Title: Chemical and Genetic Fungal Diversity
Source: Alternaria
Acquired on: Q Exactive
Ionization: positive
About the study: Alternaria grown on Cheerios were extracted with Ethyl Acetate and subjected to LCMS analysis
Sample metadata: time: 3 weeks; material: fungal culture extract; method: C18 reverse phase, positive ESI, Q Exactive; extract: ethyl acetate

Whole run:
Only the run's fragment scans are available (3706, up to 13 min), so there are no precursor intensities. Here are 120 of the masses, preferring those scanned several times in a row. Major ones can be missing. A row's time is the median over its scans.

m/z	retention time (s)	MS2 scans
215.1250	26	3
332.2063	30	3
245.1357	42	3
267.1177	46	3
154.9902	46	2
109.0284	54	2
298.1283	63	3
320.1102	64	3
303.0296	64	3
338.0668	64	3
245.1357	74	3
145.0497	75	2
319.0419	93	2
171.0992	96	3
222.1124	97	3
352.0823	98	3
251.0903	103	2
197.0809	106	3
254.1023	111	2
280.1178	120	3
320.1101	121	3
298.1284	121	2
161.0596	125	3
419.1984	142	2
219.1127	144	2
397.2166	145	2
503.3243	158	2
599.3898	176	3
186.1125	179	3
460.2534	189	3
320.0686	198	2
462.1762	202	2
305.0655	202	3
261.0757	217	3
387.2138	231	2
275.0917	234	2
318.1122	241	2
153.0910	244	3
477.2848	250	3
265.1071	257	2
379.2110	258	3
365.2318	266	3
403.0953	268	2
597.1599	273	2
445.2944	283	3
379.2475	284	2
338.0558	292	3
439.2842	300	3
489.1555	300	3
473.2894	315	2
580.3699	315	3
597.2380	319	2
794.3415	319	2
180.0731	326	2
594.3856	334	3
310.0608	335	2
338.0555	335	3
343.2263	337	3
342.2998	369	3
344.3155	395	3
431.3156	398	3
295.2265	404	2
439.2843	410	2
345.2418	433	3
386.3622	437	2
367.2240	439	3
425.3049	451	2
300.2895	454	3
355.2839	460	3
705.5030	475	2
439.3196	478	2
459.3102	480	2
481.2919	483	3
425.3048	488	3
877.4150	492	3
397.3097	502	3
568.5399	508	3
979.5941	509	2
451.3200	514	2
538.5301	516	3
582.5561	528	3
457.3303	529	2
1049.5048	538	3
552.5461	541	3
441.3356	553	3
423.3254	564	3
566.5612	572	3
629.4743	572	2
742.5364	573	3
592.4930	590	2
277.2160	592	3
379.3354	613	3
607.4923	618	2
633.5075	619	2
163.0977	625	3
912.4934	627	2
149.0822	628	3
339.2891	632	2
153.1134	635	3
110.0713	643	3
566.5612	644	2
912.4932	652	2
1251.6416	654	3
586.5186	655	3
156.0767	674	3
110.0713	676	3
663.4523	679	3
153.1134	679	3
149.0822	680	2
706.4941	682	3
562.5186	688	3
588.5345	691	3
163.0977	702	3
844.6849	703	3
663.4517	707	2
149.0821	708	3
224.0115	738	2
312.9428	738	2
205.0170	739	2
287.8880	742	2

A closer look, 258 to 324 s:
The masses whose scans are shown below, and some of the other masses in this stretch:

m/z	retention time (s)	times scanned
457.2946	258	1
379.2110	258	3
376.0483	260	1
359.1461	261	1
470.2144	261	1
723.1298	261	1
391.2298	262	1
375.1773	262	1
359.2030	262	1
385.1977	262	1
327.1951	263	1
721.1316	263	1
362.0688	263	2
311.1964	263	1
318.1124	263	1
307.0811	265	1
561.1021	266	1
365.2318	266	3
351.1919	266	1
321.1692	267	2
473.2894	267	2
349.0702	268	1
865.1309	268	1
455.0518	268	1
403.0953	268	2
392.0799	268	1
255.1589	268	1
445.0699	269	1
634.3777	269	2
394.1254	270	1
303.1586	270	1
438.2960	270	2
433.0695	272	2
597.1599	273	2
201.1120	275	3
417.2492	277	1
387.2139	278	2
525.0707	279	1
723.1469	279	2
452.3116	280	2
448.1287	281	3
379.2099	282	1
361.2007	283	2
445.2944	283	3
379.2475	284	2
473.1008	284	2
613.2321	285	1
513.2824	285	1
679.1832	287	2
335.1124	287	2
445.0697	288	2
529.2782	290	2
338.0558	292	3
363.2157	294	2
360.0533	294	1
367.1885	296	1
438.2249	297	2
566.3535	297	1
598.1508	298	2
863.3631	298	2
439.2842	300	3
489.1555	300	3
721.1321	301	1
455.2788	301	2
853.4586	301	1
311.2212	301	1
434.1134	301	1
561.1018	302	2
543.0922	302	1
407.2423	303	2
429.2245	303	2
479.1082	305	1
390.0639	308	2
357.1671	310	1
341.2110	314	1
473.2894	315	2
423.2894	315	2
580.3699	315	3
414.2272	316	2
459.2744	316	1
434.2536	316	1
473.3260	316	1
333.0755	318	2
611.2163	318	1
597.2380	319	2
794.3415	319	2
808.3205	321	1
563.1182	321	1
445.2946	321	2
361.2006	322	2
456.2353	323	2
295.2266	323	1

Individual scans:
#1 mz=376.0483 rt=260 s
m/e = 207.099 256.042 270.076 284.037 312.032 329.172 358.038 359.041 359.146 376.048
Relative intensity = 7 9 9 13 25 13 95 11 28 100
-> Likely formula C17H13NO7S ([M+H]+, ion C17H14NO7S+).
Peak assignments: 376.048: C17H14NO7S+ precursor | 358.038: C17H12NO6S+ (H2O lost) | 312.032: C16H10NO4S+ (CH2O2 + H2O lost) | 284.037: C15H10NO3S+ (C2H4O4 lost) | 270.076: C15H12NO4+ (C2H2O3S lost) | 256.042: C14H10NO2S+ (C3H4O5 lost)

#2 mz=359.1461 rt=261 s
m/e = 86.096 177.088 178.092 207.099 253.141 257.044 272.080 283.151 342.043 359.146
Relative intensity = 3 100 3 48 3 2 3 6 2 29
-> Likely formula C18H24O6 ([M+Na]+, ion C18H24NaO6+).
Peak assignments: 359.146: C18H24NaO6+ precursor | 207.099: C10H16NaO3+ (C8H8O3 lost) | 177.088: C9H14NaO2+ (C9H10O4 lost)

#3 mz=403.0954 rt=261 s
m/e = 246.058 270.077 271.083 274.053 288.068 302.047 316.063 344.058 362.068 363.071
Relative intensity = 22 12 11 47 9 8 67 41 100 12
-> Probably not a sample metabolite as such: iron adduct ion, FeC18H23N2O5+.

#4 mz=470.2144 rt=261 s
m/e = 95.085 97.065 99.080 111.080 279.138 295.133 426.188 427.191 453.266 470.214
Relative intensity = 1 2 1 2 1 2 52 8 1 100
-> Likely formula C24H33NO7 ([M+Na]+, ion C24H33NNaO7+).
Peak assignments: 470.214: C24H33NNaO7+ precursor | 426.188: C22H29NNaO6+ (C2H4O lost) | 111.080: C7H11O+

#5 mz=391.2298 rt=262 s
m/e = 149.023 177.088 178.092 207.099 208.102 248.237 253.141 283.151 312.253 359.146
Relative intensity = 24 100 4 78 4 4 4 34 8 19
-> Likely Hexa(methoxymethyl)melamine, COCN(COC)c1nc(N(COC)COC)nc(N(COC)COC)n1 (C15H30N6O6, [M+H]+).
Peak assignments: 207.099: C8H11N6O+ | 177.088: C7H9N6+ | 149.023: C8H5O3+
Candidates for C15H30N6O6 [M+H]+, with the chance of each: Hexa(methoxymethyl)melamine, COCN(COC)c1nc(N(COC)COC)nc(N(COC)COC)n1: 0.90 | other: 0.10

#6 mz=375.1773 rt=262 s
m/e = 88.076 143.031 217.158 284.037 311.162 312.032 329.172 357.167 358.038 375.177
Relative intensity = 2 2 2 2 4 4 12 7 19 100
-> Ion formula probably C19H28NaO6+.
Peak assignments: 375.177: C19H28NaO6+ precursor | 357.167: C19H26NaO5+ (H2O lost) | 329.172: C18H26NaO4+ (CH2O2 lost) | 311.162: C18H24NaO3+ (CH2O2 + H2O lost) | 217.158: C15H21O+ (C4H7NaO5 lost) | 143.031: C4H8NaO4+

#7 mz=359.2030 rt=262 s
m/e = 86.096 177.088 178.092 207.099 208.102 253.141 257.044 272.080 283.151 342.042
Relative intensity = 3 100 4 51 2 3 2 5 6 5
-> The ion is C14H27N6O5+. Class: Organonitrogen compounds.
Peak assignments: 283.151: C11H19N6O3+ (C3H8O2 lost) | 177.088: C7H9N6+

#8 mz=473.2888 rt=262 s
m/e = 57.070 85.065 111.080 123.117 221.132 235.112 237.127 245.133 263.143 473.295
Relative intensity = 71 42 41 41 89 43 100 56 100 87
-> Fragments with one fitting formula: 123.117 C9H15+, 111.080 C7H11O+, 85.065 C5H9O+, 57.070 C4H9+. No formula scored well. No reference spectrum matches.

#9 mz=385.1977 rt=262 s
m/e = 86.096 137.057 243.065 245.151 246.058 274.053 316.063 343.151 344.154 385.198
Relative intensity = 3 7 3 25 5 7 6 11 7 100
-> Losses from the precursor: C3H6 to 343.151. Fragments with one fitting formula: 86.096 C5H12N+. No formula scored well. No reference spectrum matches.

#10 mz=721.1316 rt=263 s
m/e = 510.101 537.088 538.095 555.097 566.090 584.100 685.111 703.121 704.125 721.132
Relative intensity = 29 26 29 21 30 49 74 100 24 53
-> Losses from the precursor: H2O to 703.121, 2 H2O to 685.111. No formula scored well. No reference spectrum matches.

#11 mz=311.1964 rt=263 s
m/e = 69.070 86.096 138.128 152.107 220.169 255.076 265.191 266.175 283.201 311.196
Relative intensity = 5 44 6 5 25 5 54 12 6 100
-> Ion formula probably C16H27N2O4+. A better scan would help confirm this.
Peak assignments: 311.196: C16H27N2O4+ precursor | 283.201: C15H27N2O3+ (CO lost) | 266.175: C15H24NO3+ (CH3NO lost) | 265.191: C15H25N2O2+ (CH2O2 lost) | 220.169: C14H22NO+ (C2H5NO3 lost) | 152.107: C9H14NO+ (C7H13NO3 lost) | 138.128: C9H16N+ (C7H11NO4 lost) | 86.096: C5H12N+ | 69.070: C5H9+

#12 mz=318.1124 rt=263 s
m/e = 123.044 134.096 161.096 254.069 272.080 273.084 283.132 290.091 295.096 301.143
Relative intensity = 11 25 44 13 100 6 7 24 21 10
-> Fragments with one fitting formula: 134.096 C9H12N+, 123.044 C7H7O2+. No formula scored well. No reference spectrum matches.

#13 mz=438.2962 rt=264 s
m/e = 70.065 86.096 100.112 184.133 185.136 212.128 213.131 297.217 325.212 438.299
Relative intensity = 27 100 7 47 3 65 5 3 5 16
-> Likely formula C23H39N3O5 ([M+H]+, ion C23H40N3O5+). Class: Peptidomimetics.
Peak assignments: 438.299: C23H40N3O5+ precursor | 325.212: C17H29N2O4+ (C6H11NO lost) | 212.128: C11H18NO3+ | 184.133: C10H18NO2+ | 100.112: C6H14N+ | 86.096: C5H12N+ | 70.065: C4H8N+

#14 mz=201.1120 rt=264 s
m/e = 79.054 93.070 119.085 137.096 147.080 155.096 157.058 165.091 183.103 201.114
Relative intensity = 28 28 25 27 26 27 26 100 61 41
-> Likely formula C10H16O4 ([M+H]+, ion C10H17O4+).
Peak assignments: 201.114: C10H17O4+ precursor | 165.091: C10H13O2+ (2 H2O lost) | 147.080: C10H11O+ (3 H2O lost) | 137.096: C9H13O+ (CH2O2 + H2O lost) | 119.085: C9H11+ | 93.070: C7H9+ (C3H8O4 lost) | 79.054: C6H7+ (C4H10O4 lost)

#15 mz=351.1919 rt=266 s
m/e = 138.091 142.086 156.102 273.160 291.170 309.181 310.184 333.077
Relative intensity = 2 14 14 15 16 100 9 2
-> Losses from the precursor: C2H2O to 309.181, C2H4O2 to 291.170. Fragments with one fitting formula: 156.102 C8H14NO2+, 142.086 C7H12NO2+. Tentative formulas, best first: C18H27N2O5+, score 0.24. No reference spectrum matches.

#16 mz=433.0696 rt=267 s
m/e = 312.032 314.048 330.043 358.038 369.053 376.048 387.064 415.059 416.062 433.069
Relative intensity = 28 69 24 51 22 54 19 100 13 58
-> Probably not a sample metabolite as such: iron adduct ion, FeC18H21N2O7+.

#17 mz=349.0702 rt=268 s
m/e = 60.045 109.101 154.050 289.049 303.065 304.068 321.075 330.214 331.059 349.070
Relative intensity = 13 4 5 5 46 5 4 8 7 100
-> Likely formula C20H12O6 ([M+H]+, ion C20H13O6+).
Peak assignments: 349.070: C20H13O6+ precursor | 331.059: C20H11O5+ (H2O lost) | 321.075: C19H13O5+ (CO lost) | 303.065: C19H11O4+ (CH2O2 lost)
Candidates for C20H12O6 [M+H]+, with the chance of each: O=c1ccc2c3c4c(c(O)cc3c3ccc(O)c1c3-2)C(O)C1OC1C=4O: 0.11 | other: 0.89

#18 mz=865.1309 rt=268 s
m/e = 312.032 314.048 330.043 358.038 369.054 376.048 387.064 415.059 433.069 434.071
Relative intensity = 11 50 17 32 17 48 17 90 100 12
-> Ion formula probably C38H33N4O16S2+. Class: Carboxylic acids and derivatives.

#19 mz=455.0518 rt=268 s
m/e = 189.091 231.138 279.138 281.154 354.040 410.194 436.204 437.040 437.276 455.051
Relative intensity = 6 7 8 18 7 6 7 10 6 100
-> Ion formula probably C19H16N2NaO8S+. Another ion of the same compound would help confirm this.

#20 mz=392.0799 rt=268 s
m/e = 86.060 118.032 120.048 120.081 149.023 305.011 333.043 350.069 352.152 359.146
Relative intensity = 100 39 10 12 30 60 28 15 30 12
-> Likely formula C18H17NO7S ([M+H]+, ion C18H18NO7S+).
Peak assignments: 350.069: C16H16NO6S+ (C2H2O lost) | 333.043: C16H13O6S+ (C2H5NO lost) | 305.011: C14H9O6S+ (C4H9NO lost) | 149.023: C8H5O3+ | 120.081: C8H10N+ | 120.048: C4H10NOS+ | 118.032: C4H8NOS+ | 86.060: C4H8NO+

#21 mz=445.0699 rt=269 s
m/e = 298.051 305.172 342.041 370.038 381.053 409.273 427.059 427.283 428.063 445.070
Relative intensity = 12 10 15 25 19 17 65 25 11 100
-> Ion formula probably C20H17N2O8S+.
Peak assignments: 445.070: C20H17N2O8S+ precursor | 427.059: C20H15N2O7S+ (H2O lost) | 381.053: C19H13N2O5S+ (CH2O2 + H2O lost) | 370.038: C18H12NO6S+ (C2H5NO2 lost)

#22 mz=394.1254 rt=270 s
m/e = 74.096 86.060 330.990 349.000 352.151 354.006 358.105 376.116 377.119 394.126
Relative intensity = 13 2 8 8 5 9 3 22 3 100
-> Likely formula C20H21NO6 ([M+Na]+, ion C20H21NNaO6+). Another ion of the same compound would help confirm this.
Peak assignments: 394.126: C20H21NNaO6+ precursor | 376.116: C20H19NNaO5+ (H2O lost) | 86.060: C4H8NO+ | 74.096: C4H12N+

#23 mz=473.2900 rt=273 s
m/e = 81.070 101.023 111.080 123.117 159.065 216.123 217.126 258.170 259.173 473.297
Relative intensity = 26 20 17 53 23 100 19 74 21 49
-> Fragments with one fitting formula: 159.065 C7H11O4+, 123.117 C9H15+, 111.080 C7H11O+, 101.023 C4H5O3+, 81.070 C6H9+. No formula scored well. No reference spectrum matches.

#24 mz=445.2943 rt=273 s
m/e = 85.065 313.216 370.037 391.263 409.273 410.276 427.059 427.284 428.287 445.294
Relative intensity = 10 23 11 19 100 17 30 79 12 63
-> Likely formula C27H40O5 ([M+H]+, ion C27H41O5+).
Peak assignments: 445.294: C27H41O5+ precursor | 427.284: C27H39O4+ (H2O lost) | 409.273: C27H37O3+ (2 H2O lost) | 391.263: C27H35O2+ (3 H2O lost) | 313.216: C21H29O2+ (C6H12O3 lost) | 85.065: C5H9O+

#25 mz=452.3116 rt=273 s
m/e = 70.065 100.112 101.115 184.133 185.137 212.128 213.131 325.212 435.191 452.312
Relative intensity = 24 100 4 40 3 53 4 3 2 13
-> Likely formula C24H41N3O5 ([M+H]+, ion C24H42N3O5+).
Peak assignments: 452.312: C24H42N3O5+ precursor | 212.128: C11H18NO3+ | 184.133: C10H18NO2+ | 100.112: C6H14N+ | 70.065: C4H8N+

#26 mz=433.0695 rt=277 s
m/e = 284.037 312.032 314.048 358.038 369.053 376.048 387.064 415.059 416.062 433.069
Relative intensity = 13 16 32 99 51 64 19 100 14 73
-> Probably not a sample metabolite as such: iron adduct ion, FeC18H21N2O7+.

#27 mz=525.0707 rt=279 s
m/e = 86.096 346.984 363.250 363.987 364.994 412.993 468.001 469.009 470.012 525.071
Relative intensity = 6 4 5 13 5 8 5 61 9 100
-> Losses from the precursor: C4H8 to 469.009. Fragments with one fitting formula: 86.096 C5H12N+. No formula scored well. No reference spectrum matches.

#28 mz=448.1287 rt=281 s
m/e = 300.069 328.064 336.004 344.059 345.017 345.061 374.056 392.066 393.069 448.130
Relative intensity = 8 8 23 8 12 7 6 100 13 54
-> Likely metal adduct ion.

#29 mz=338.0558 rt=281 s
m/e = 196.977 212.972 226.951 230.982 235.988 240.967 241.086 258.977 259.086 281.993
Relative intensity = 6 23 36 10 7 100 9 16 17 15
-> Likely inorganic or metal-containing ion.

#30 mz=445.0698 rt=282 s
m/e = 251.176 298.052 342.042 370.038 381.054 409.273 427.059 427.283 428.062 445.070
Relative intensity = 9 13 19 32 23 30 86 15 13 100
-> Ion formula probably C20H17N2O8S+.
Peak assignments: 445.070: C20H17N2O8S+ precursor | 427.059: C20H15N2O7S+ (H2O lost) | 381.054: C19H13N2O5S+ (CH2O2 + H2O lost) | 370.038: C18H12NO6S+ (C2H5NO2 lost)

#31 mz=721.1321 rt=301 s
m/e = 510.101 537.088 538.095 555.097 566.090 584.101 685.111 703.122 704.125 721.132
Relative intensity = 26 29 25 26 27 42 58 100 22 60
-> Losses from the precursor: H2O to 703.122, 2 H2O to 685.111. No formula scored well. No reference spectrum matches.

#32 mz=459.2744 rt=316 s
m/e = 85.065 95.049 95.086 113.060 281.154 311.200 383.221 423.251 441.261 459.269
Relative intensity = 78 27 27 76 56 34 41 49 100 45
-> Likely formula C27H38O6 ([M+H]+, ion C27H39O6+).
Peak assignments: 459.269: C27H39O6+ precursor | 383.221: C24H31O4+ (C3H8O2 lost) | 311.200: C21H27O2+ (C6H12O4 lost) | 281.154: C19H21O2+ (C8H18O4 lost) | 113.060: C6H9O2+ | 95.086: C7H11+ | 95.049: C6H7O+ | 85.065: C5H9O+

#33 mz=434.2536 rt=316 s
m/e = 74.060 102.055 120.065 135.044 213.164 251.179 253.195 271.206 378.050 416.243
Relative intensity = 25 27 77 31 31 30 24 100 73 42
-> Likely formula C24H35NO6 ([M+H]+, ion C24H36NO6+).
Peak assignments: 416.243: C24H34NO5+ (H2O lost) | 271.206: C19H27O+ (C5H9NO5 lost) | 253.195: C19H25+ (C5H11NO6 lost) | 251.179: C19H23+ (C5H13NO6 lost) | 213.164: C16H21+ | 135.044: C8H7O2+ | 120.065: C4H10NO3+ | 102.055: C4H8NO2+ | 74.060: C3H8NO+

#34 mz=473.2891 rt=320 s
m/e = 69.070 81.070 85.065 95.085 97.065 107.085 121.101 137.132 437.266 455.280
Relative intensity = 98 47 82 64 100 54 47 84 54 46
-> The ion is C28H41O6+.
Peak assignments: 455.280: C28H39O5+ (H2O lost) | 137.132: C10H17+ | 107.085: C8H11+ | 97.065: C6H9O+ | 95.085: C7H11+ | 85.065: C5H9O+ | 81.070: C6H9+ | 69.070: C5H9+

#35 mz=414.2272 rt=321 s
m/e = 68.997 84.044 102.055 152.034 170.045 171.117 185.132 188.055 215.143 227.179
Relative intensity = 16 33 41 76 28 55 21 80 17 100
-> The ion is C24H32NO5+.
Peak assignments: 227.179: C17H23+ (C7H9NO5 lost) | 215.143: C15H19O+ (C9H13NO4 lost) | 188.055: C7H10NO5+ | 185.132: C14H17+ | 171.117: C13H15+ | 170.045: C7H8NO4+ | 152.034: C7H6NO3+ | 102.055: C4H8NO2+ | 84.044: C4H6NO+ | 68.997: C3HO2+

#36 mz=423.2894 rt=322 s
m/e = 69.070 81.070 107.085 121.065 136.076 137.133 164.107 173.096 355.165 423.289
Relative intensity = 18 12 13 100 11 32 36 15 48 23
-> Ion formula probably C28H39O3+. A better scan would help confirm this.
Peak assignments: 423.289: C28H39O3+ precursor | 173.096: C12H13O+ | 137.133: C10H17+ | 121.065: C8H9O+ | 107.085: C8H11+ | 81.070: C6H9+ | 69.070: C5H9+

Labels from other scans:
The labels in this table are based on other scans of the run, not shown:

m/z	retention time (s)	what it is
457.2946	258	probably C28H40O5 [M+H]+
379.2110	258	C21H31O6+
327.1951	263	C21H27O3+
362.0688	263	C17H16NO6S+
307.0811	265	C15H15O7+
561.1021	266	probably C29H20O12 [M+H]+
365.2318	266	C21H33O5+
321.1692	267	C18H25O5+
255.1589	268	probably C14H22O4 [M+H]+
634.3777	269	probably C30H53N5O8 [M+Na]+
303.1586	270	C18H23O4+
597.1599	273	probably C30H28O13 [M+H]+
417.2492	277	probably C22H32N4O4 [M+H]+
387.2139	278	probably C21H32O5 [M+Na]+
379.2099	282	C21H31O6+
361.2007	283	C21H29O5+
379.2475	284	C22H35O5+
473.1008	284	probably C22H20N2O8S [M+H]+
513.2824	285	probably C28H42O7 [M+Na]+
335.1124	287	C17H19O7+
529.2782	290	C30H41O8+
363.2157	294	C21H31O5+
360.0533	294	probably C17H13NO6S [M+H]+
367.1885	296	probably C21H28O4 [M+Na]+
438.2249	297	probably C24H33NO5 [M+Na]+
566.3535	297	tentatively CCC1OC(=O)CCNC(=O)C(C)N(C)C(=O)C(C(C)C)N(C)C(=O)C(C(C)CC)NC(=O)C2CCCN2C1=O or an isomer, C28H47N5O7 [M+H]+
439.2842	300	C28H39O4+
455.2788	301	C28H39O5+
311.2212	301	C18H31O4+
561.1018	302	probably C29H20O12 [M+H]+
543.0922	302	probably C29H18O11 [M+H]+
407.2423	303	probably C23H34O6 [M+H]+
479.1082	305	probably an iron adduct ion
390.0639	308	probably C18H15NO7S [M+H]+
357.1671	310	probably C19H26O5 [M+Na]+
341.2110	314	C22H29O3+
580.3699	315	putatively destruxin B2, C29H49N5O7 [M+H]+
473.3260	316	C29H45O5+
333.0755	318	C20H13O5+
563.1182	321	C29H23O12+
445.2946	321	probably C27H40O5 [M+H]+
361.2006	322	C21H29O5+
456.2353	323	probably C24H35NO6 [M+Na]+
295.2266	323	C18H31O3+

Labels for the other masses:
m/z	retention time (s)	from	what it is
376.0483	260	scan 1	probably C17H13NO7S [M+H]+
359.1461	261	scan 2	probably C18H24O6 [M+Na]+
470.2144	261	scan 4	probably C24H33NO7 [M+Na]+
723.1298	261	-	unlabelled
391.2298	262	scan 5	likely Hexa(methoxymethyl)melamine, C15H30N6O6 [M+H]+, usually a lab contaminant
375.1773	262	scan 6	tentatively C19H28NaO6+
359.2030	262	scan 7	C14H27N6O5+
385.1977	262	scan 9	unlabelled
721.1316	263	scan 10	unlabelled
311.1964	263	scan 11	tentatively C16H27N2O4+
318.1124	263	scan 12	unlabelled
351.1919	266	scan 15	unlabelled
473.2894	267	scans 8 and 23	unlabelled
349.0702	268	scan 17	probably C20H12O6 [M+H]+
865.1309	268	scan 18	tentatively C38H33N4O16S2+
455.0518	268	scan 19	tentatively C19H16N2NaO8S+
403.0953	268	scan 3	probably an iron adduct ion
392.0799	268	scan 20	probably C18H17NO7S [M+H]+
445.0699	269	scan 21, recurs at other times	tentatively C20H17N2O8S+ (perhaps background, or a peak's tail)
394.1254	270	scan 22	probably C20H21NO6 [M+Na]+
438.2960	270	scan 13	probably C23H39N3O5 [M+H]+
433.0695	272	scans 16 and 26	probably an iron adduct ion
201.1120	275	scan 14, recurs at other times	probably C10H16O4 [M+H]+ (perhaps background, or a peak's tail)
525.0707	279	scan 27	unlabelled
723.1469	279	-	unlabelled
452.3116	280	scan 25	probably C24H41N3O5 [M+H]+
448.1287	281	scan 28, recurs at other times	probably a metal adduct ion (perhaps background, or a peak's tail)
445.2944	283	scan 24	probably C27H40O5 [M+H]+
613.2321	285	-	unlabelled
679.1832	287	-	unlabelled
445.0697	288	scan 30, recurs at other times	tentatively C20H17N2O8S+ (perhaps background, or a peak's tail)
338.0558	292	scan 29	probably an inorganic or metal-containing ion
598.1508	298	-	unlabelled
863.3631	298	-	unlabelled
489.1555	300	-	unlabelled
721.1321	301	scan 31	unlabelled
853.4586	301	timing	probably [2M+Na]+ of the molecule that gives 438.2249 (C24H33NO5)
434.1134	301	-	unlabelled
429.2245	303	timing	probably [M+Na]+ of the molecule that gives 407.2423 (C23H34O6)
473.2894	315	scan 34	C28H41O6+
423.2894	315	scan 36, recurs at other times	tentatively C28H39O3+ (perhaps background, or a peak's tail)
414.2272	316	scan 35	C24H32NO5+
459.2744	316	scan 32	probably C27H38O6 [M+H]+
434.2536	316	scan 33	probably C24H35NO6 [M+H]+
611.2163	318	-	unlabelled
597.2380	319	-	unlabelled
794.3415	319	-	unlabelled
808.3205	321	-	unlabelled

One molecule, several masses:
- At 297 s, 2 masses probably come from one molecule, C24H33NO5: 438.2249 [M+Na]+ and 853.4586 [2M+Na]+.
- At 303 s, 2 masses probably come from one molecule, C23H34O6: 407.2423 [M+H]+ and 429.2245 [M+Na]+.